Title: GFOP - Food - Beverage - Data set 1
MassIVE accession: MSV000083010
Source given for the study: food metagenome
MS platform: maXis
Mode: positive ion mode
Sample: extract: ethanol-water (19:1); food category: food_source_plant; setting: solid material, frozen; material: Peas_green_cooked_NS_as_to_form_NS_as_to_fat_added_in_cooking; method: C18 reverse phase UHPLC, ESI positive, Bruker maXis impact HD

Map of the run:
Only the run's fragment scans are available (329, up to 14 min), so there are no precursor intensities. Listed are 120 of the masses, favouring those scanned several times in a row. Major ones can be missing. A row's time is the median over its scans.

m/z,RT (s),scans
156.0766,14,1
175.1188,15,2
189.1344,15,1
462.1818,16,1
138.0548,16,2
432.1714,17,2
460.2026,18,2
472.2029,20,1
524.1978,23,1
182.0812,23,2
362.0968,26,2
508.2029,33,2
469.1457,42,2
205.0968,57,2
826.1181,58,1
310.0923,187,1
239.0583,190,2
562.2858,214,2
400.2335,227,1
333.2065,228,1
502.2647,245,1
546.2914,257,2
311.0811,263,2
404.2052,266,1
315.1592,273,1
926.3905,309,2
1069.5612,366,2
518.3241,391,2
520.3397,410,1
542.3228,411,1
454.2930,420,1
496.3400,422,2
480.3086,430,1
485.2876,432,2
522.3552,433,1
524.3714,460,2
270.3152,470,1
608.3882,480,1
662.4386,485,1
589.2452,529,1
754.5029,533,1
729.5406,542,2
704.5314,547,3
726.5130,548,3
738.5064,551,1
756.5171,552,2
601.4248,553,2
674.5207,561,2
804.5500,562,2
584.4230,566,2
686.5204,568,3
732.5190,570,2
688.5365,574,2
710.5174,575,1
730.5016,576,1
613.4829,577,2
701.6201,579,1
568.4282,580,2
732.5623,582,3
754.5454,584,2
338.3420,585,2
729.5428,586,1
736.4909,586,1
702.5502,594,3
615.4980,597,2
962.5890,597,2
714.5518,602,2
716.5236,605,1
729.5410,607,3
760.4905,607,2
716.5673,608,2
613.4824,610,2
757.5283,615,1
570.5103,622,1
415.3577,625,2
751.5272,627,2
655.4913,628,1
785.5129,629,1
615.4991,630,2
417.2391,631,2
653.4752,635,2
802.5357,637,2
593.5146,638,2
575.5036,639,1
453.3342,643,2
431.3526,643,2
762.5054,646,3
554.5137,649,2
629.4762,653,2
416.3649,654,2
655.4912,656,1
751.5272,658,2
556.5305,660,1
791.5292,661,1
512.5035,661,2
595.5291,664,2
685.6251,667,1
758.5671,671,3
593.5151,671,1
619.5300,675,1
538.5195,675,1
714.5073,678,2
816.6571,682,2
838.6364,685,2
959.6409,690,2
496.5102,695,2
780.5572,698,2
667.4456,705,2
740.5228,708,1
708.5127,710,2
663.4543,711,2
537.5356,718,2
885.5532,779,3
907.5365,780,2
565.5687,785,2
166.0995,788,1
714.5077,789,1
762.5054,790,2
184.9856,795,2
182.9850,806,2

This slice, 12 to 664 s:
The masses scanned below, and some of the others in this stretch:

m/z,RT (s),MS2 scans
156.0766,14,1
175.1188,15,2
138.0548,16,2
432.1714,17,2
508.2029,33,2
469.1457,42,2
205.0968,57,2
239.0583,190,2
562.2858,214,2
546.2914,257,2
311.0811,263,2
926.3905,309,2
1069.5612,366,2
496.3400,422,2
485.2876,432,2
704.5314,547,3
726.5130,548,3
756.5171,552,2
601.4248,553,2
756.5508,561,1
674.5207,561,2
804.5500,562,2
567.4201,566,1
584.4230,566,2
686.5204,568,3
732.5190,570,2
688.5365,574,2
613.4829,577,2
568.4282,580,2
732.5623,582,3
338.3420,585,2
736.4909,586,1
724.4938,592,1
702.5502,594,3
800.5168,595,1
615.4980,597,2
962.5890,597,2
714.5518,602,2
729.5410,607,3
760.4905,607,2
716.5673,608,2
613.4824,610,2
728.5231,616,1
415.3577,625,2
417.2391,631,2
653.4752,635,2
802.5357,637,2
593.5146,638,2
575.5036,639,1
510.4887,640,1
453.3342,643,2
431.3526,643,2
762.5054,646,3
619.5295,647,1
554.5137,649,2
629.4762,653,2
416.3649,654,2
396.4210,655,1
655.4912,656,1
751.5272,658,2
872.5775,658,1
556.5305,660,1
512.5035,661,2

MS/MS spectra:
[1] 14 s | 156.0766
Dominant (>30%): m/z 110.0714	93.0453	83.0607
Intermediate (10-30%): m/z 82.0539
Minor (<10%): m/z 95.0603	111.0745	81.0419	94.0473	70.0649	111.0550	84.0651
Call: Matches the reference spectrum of histidine. Formula C6H9N3O2, ion [M+H]+, structure NC(Cc1cnc[nH]1)C(=O)O.
Peaks: 111.0550 = C5H7N2O+ | 110.0714 = C5H8N3+ histidine immonium | 95.0603 = C5H7N2+ | 93.0453 = C5H5N2+ | 83.0607 = C4H7N2+ from *Cc1cnc[nH]1

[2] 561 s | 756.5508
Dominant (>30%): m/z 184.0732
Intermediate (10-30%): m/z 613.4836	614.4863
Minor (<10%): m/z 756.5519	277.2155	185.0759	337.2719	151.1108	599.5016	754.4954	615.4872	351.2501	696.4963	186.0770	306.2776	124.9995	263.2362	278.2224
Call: [M+H]+ of PC 34:3, C42H78NO8P (rule-based lipid annotation).
Peaks: 756.5519 = C42H79NO8P+ (precursor) | 613.4836 = C39H65O5+ | 277.2155 = C18H29O2+ | 184.0732 = C5H15NO4P+

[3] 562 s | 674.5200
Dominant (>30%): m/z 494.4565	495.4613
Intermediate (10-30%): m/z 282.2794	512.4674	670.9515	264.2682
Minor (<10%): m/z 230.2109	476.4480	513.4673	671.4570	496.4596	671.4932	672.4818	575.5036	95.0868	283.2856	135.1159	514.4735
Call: C37H72NO9+; most likely C37H71NO9 as [M+H]+. No structure assigned. Likely class: Sphingolipids.
Peaks: 513.4673 = C35H61O2+ | 512.4674 = C31H62NO4+ | 494.4565 = C31H60NO3+ | 476.4480 = C31H58NO2+ | 282.2794 = C18H36NO+ | 264.2682 = C18H34N+ | 230.2109 = C13H28NO2+

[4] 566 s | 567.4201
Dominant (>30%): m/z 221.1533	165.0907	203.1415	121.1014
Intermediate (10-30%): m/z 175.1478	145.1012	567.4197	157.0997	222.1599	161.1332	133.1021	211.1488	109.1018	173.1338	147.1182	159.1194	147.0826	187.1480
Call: Composition C40H55O2+; not identified further. Likely class: Prenol lipids.
Peaks: 567.4197 = C40H55O2+ (precursor) | 221.1533 = C14H21O2+ | 211.1488 = C16H19+ | 187.1480 = C14H19+ | 175.1478 = C13H19+ | 165.0907 = C10H13O2+ | 161.1332 = C12H17+ | 145.1012 = C11H13+ | 133.1021 = C10H13+ | 121.1014 = C9H13+ | 109.1018 = C8H13+
Chance of each structure for C40H54O2 [M+H]+: 0.13 CC(C=CC=C(C)C=CC1=C(C)CC(O)CC1(C)C)=CC=CC=C(C)C=CC=C(C)C=CC1C(C)=CC(=O)CC1(C)C | 0.87 not listed

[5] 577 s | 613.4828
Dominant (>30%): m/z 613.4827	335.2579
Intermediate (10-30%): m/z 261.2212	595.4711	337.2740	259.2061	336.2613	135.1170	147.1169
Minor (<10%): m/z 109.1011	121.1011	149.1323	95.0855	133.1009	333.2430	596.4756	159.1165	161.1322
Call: Composition C39H65O5+; not identified further.
Peaks: 613.4827 = C39H65O5+ (precursor) | 595.4711 = C39H63O4+ | 337.2740 = C21H37O3+ | 335.2579 = C21H35O3+ | 333.2430 = C21H33O3+ | 261.2212 = C18H29O+ | 259.2061 = C18H27O+ | 161.1322 = C12H17+ | 159.1165 = C12H15+ | 149.1323 = C11H17+ | 147.1169 = C11H15+ | 135.1170 = C10H15+ | 133.1009 = C10H13+ | 121.1011 = C9H13+ | 109.1011 = C8H13+ | 95.0855 = C7H11+

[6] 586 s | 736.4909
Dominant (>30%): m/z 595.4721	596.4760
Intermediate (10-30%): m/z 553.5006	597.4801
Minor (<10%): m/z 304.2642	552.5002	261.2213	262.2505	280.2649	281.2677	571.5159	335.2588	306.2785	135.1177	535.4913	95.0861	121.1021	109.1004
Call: phosphatidylethanolamine; PE 36:6; C41H70NO8P; [M+H]+. Only the total of carbons and double bonds is known.
Peaks: 595.4721 = C39H63O4+ | 552.5002 = C34H66NO4+ | 335.2588 = C21H35O3+ | 306.2785 = C20H36NO+ | 304.2642 = C20H34NO+ | 261.2213 = C18H29O+ | 135.1177 = C10H15+

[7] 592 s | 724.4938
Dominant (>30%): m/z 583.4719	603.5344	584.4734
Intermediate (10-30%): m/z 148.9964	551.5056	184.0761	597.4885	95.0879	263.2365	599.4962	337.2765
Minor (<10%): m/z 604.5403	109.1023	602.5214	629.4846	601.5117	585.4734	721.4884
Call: Formula only (level 4): ion C40H71NO8P+; adduct uncertain.
Peaks: 603.5344 = C39H71O4+ | 597.4885 = C39H65O4+ | 583.4719 = C38H63O4+ | 551.5056 = C35H67O4+ | 337.2765 = C24H35N+• | 263.2365 = C18H31O+ | 184.0761 = C12H10NO+

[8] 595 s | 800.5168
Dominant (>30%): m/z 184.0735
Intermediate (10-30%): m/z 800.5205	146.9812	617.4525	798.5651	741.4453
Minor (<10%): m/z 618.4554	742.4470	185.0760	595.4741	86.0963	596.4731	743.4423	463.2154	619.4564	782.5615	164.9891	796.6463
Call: Composition C44H76NNaO8P+; not identified further. Likely class: Glycerophospholipids.
Peaks: 800.5205 = C44H76NNaO8P+ (precursor) | 741.4453 = C41H67NaO8P+ | 595.4741 = C39H63O4+ | 146.9812 = C2H5NaO4P+

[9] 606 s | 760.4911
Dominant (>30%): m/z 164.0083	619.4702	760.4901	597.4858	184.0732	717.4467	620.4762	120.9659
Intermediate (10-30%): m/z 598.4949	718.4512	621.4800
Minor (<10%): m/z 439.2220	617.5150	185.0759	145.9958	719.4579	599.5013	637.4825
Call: Composition C41H72NNaO8P+; not identified further.
Peaks: 760.4901 = C41H72NNaO8P+ (precursor) | 717.4467 = C39H67NaO8P+ | 617.5150 = C39H69O5+ | 599.5013 = C37H68NaO4+ | 439.2220 = C21H37NaO6P+ | 164.0083 = C2H8NNaO4P+

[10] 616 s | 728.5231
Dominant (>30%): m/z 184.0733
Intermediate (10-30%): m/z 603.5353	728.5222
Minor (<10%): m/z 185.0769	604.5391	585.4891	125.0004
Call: Level 3: PC 32:3 | C40H74NO8P | [M+H]+.
Peaks: 728.5222 = C40H75NO8P+ (precursor) | 603.5353 = C39H71O4+ | 184.0733 = C5H15NO4P+

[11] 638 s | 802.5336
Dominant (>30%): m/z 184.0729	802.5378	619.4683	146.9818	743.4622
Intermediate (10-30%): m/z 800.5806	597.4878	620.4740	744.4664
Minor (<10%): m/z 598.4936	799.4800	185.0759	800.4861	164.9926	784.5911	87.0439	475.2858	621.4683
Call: Composition C44H78NNaO8P+; not identified further.
Peaks: 802.5378 = C44H78NNaO8P+ (precursor) | 743.4622 = C41H69NaO8P+ | 146.9818 = C2H5NaO4P+

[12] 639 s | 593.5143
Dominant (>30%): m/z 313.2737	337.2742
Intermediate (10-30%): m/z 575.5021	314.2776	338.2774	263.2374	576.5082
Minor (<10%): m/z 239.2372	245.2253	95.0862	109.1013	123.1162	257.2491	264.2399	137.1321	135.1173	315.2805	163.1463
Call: Best ion formula, uncertain: C37H69O5+.
Peaks: 575.5021 = C37H67O4+ | 337.2742 = C21H37O3+ | 313.2737 = C19H37O3+ | 263.2374 = C18H31O+ | 239.2372 = C16H31O+ | 123.1162 = C9H15+ | 109.1013 = C8H13+ | 95.0862 = C7H11+

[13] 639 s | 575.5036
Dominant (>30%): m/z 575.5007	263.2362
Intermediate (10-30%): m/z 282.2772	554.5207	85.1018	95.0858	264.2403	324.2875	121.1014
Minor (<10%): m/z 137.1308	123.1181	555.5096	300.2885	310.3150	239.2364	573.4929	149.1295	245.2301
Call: Composition C37H67O4+; not identified further. A better scan would help confirm this.

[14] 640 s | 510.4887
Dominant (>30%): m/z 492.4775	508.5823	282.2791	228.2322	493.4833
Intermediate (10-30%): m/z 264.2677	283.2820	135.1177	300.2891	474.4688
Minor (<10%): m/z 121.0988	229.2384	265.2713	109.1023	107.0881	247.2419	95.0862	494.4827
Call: C32H64NO3+; most likely C32H63NO3 as [M+H]+. No structure assigned.
Peaks: 492.4775 = C32H62NO2+ | 474.4688 = C32H60NO+ | 300.2891 = C18H38NO2+ | 282.2791 = C18H36NO+ | 247.2419 = C18H31+ | 228.2322 = C14H30NO+ | 135.1177 = C10H15+ | 95.0862 = C7H11+

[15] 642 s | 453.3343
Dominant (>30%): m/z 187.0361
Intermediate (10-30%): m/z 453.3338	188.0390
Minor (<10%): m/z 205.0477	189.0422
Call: Best ion formula, uncertain: C28H46NaO3+.
Peaks: 453.3338 = C28H46NaO3+ (precursor) | 187.0361 = C9H8NaO3+
Chance of each structure for C28H46O3 [M+Na]+: 0.11 Cc1c(O)cc2c(c1C=O)OC(C)(CCCC(C)CCCC(C)CCCC(C)C)CC2 | 0.10 Cc1cc(O)c(C=O)c2c1OC(C)(CCCC(C)CCCC(C)CCCC(C)C)CC2 | 0.06 CC(=O)c1c(O)ccc2c1OC(C)(CCCC(C)CCCC(C)CCCC(C)C)CC2 | 0.04 CC(=O)c1cc2c(cc1O)OC(C)(CCCC(C)CCCC(C)CCCC(C)C)CC2 | 0.69 not listed

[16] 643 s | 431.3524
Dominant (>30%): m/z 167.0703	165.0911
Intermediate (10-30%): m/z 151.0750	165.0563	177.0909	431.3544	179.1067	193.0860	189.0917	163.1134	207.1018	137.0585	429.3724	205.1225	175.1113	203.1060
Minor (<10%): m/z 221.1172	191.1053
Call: Best ion formula, uncertain: C28H47O3+. A better scan would help confirm this.
Peaks: 431.3544 = C28H47O3+ (precursor) | 221.1172 = C13H17O3+ | 207.1018 = C12H15O3+ | 205.1225 = C13H17O2+ | 203.1060 = C13H15O2+ | 193.0860 = C11H13O3+ | 189.0917 = C12H13O2+ | 179.1067 = C11H15O2+ | 177.0909 = C11H13O2+ | 175.1113 = C12H15O+ | 167.0703 = C9H11O3+ | 165.0911 = C10H13O2+ | 151.0750 = C9H11O2+
Chance of each structure for C28H46O3 [M+H]+: 0.07 CC1=C(C)C2=C(CCC(C)(CCCC(C)CCCC(C)CCCC(C)C)O2)C(=O)C1=O | 0.04 CC(=CCC1=C(O)C(C)=C(C)C(=O)C1=O)CCCC(C)CCCC(C)CCCC(C)C | 0.03 Cc1c(O)cc2c(c1C)OC(C)(CCCC(C)CCCC(C)CCCC(C)C)CC2=O | 0.86 not listed

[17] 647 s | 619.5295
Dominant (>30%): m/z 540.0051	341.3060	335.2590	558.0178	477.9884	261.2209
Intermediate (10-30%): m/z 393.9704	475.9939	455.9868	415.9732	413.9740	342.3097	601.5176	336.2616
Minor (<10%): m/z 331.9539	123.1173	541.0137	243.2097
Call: Composition C39H71O5+; not identified further. Much of the strong signal is not assigned to this ion.

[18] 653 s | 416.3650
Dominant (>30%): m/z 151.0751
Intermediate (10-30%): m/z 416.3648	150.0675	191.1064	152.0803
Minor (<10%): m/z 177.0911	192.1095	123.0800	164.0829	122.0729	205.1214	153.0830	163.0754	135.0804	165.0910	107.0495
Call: Tentative formulas, best first: C24H51NO2P+ 0.09. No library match.

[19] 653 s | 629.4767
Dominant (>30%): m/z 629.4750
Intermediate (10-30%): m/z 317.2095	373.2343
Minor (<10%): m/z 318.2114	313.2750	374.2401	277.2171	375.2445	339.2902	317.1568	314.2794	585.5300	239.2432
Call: Best ion formula, uncertain: C37H66NaO6+.
Peaks: 629.4750 = C37H66NaO6+ (precursor) | 373.2343 = C21H34NaO4+ | 339.2902 = C21H39O3+ | 317.2095 = C18H30NaO3+ | 313.2750 = C19H37O3+ | 277.2171 = C18H29O2+

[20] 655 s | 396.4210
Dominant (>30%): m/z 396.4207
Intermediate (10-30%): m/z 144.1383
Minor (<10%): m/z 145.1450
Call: Composition C26H54NO+; not identified further.
Peaks: 396.4207 = C26H54NO+ (precursor) | 144.1383 = C8H18NO+
Chance of each structure for C26H53NO [M+H]+: 0.13 N-octadecyloctanamide, CCCCCCCCCCCCCCCCCCNC(=O)CCCCCCC | 0.04 CCCCCCCCCCCCCCCCCCNC(=O)C(CCC)CCC (in silico) | 0.83 not listed

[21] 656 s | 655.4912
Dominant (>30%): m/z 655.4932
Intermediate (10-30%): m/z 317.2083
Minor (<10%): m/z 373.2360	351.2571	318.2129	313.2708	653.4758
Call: Best ion formula, uncertain: C39H68NaO6+.
Peaks: 655.4932 = C39H68NaO6+ (precursor) | 373.2360 = C21H34NaO4+ | 317.2083 = C18H30NaO3+

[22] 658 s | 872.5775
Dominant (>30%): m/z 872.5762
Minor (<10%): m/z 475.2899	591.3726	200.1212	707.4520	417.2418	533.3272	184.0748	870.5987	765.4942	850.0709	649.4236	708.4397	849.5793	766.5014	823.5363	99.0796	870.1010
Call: Best ion formula, uncertain: C50H83NO9P+. A better scan would help confirm this.

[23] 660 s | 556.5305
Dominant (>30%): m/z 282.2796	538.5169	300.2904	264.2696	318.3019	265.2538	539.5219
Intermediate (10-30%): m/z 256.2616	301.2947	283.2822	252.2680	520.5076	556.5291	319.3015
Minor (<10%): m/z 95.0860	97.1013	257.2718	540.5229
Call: Likely the lipid Cer 34:0;O3 (C34H69NO4, [M+H]+).
Peaks: 556.5291 = C34H70NO4+ (precursor) | 520.5076 = C34H66NO2+ | 300.2904 = C18H38NO2+ | 282.2796 = C18H36NO+ | 264.2696 = C18H34N+ | 252.2680 = C17H34N+ | 97.1013 = C7H13+ | 95.0860 = C7H11+

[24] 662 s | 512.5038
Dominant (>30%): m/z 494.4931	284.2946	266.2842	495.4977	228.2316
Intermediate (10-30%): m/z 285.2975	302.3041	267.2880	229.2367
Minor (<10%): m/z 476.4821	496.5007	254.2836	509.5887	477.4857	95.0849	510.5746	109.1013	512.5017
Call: [M+H]+ of C32H65NO3. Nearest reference: Cer 32:0;O2; the fit is partial.
Peaks: 512.5017 = C32H66NO3+ (precursor) | 494.4931 = C32H64NO2+ | 476.4821 = C32H62NO+ | 284.2946 = C18H38NO+ | 266.2842 = C18H36N+ | 254.2836 = C17H36N+ | 228.2316 = C14H30NO+ | 109.1013 = C8H13+ | 95.0849 = C7H11+

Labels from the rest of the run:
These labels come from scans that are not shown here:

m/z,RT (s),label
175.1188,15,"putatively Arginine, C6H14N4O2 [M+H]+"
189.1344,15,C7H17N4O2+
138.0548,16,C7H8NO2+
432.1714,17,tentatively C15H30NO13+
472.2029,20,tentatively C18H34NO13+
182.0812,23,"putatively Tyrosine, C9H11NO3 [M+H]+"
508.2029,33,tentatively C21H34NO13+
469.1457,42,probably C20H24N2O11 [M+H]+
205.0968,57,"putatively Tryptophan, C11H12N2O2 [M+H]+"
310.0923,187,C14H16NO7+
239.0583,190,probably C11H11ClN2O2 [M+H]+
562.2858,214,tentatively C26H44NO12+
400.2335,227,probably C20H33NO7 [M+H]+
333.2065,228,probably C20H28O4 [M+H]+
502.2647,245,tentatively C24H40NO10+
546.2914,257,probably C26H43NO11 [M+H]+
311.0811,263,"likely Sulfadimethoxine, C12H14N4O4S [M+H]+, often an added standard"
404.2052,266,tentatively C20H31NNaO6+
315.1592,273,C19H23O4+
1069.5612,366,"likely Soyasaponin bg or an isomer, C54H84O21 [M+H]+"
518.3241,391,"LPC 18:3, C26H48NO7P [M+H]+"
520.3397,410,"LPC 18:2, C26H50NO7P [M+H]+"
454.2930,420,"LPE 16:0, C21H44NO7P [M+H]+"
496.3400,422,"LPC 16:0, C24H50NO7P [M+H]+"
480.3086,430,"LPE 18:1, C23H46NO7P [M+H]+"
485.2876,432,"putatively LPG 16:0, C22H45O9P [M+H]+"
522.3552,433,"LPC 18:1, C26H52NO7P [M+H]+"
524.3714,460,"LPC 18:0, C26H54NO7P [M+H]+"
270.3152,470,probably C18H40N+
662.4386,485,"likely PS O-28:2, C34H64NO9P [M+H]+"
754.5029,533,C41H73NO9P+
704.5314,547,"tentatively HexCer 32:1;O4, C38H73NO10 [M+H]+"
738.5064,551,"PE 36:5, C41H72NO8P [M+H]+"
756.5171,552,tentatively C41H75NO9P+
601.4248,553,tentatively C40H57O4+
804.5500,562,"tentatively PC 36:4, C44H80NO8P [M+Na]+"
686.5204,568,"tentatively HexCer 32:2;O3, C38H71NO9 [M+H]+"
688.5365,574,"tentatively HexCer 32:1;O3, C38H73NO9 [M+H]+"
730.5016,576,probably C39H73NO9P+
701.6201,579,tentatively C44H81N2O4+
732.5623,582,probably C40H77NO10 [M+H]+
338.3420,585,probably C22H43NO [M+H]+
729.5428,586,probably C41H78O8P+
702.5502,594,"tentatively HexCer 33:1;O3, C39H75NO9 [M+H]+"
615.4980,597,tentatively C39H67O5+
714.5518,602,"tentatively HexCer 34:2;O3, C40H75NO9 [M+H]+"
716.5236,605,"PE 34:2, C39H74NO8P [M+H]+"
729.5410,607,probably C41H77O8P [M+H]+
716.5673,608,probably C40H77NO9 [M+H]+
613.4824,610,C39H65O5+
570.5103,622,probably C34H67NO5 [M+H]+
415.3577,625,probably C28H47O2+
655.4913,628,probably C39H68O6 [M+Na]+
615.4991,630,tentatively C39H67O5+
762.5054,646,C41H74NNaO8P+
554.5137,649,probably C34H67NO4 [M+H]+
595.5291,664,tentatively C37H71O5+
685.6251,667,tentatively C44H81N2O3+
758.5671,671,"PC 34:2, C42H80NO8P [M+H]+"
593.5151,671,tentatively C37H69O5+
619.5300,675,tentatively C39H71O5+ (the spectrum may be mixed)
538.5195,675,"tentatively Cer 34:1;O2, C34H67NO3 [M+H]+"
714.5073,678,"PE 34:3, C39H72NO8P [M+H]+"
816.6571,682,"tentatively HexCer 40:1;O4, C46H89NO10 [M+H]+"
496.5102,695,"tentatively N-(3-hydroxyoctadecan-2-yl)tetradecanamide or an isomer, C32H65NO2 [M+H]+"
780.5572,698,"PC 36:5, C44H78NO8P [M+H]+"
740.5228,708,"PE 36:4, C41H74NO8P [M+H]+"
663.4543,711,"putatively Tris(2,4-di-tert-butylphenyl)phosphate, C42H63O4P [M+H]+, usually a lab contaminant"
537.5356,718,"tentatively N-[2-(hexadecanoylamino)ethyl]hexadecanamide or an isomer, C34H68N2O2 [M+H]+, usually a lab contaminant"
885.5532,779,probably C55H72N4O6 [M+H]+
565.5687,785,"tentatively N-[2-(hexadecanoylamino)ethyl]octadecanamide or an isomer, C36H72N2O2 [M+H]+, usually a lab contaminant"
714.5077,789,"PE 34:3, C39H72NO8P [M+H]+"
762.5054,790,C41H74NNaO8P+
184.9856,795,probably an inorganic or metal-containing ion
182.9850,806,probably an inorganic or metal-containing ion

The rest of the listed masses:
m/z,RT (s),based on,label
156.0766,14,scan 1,"putatively histidine, C6H9N3O2 [M+H]+"
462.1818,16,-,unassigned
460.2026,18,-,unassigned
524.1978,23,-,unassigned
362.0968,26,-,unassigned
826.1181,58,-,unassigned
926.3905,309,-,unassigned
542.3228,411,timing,probably [M+Na]+ of the molecule that gives 520.3397 (LPC 18:2)
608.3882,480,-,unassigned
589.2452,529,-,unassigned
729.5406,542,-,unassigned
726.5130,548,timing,probably [M+Na]+ of the molecule that gives 704.5314 (tentatively HexCer 32:1;O4)
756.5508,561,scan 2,"PC 34:3, C42H78NO8P [M+H]+"
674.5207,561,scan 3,probably C37H71NO9 [M+H]+
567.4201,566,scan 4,C40H55O2+
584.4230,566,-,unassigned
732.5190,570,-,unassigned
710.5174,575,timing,probably [M+Na]+ of the molecule that gives 688.5365 (tentatively HexCer 32:1;O3)
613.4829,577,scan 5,C39H65O5+
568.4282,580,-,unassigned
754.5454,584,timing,probably [M+Na]+ of the molecule that gives 732.5623 (C40H77NO10)
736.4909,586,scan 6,"PE 36:6, C41H70NO8P [M+H]+"
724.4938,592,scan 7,C40H71NO8P+
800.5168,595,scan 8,C44H76NNaO8P+
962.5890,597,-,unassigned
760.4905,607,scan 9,C41H72NNaO8P+
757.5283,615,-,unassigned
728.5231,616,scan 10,"PC 32:3, C40H74NO8P [M+H]+"
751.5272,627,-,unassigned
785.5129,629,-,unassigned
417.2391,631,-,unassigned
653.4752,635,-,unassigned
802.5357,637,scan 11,C44H78NNaO8P+
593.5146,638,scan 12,tentatively C37H69O5+
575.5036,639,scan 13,probably C37H67O4+
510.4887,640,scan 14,probably C32H63NO3 [M+H]+
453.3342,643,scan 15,tentatively C28H46NaO3+
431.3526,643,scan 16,tentatively C28H47O3+
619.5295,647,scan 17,probably C39H71O5+ (the spectrum may be mixed)
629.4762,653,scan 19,tentatively C37H66NaO6+
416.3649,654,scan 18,unassigned
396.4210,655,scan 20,C26H54NO+
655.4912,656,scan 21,tentatively C39H68NaO6+
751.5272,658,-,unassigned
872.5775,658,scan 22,tentatively C50H83NO9P+
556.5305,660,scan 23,"likely Cer 34:0;O3, C34H69NO4 [M+H]+"
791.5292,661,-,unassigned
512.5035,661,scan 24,"tentatively Cer 32:0;O2 or an isomer, C32H65NO3 [M+H]+"
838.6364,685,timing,probably [M+Na]+ of the molecule that gives 816.6571 (tentatively HexCer 40:1;O4)
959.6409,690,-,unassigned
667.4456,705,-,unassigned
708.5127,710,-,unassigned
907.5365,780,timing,probably [M+Na]+ of the molecule that gives 885.5532 (C55H72N4O6)
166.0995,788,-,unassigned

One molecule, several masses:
- At 410 s, 2 masses probably come from one molecule, LPC 18:2 (C26H50NO7P): 520.3397 [M+H]+ and 542.3228 [M+Na]+.
- At 547 s, 2 masses probably come from one molecule, tentatively HexCer 32:1;O4 (C38H73NO10): 704.5314 [M+H]+ and 726.5130 [M+Na]+.
- At 574 s, 2 masses probably come from one molecule, tentatively HexCer 32:1;O3 (C38H73NO9): 688.5365 [M+H]+ and 710.5174 [M+Na]+.
- At 582 s, 2 masses probably come from one molecule, C40H77NO10: 732.5623 [M+H]+ and 754.5454 [M+Na]+.
- At 682 s, 2 masses probably come from one molecule, tentatively HexCer 40:1;O4 (C46H89NO10): 816.6571 [M+H]+ and 838.6364 [M+Na]+.
- At 779 s, 2 masses probably come from one molecule, C55H72N4O6: 885.5532 [M+H]+ and 907.5365 [M+Na]+.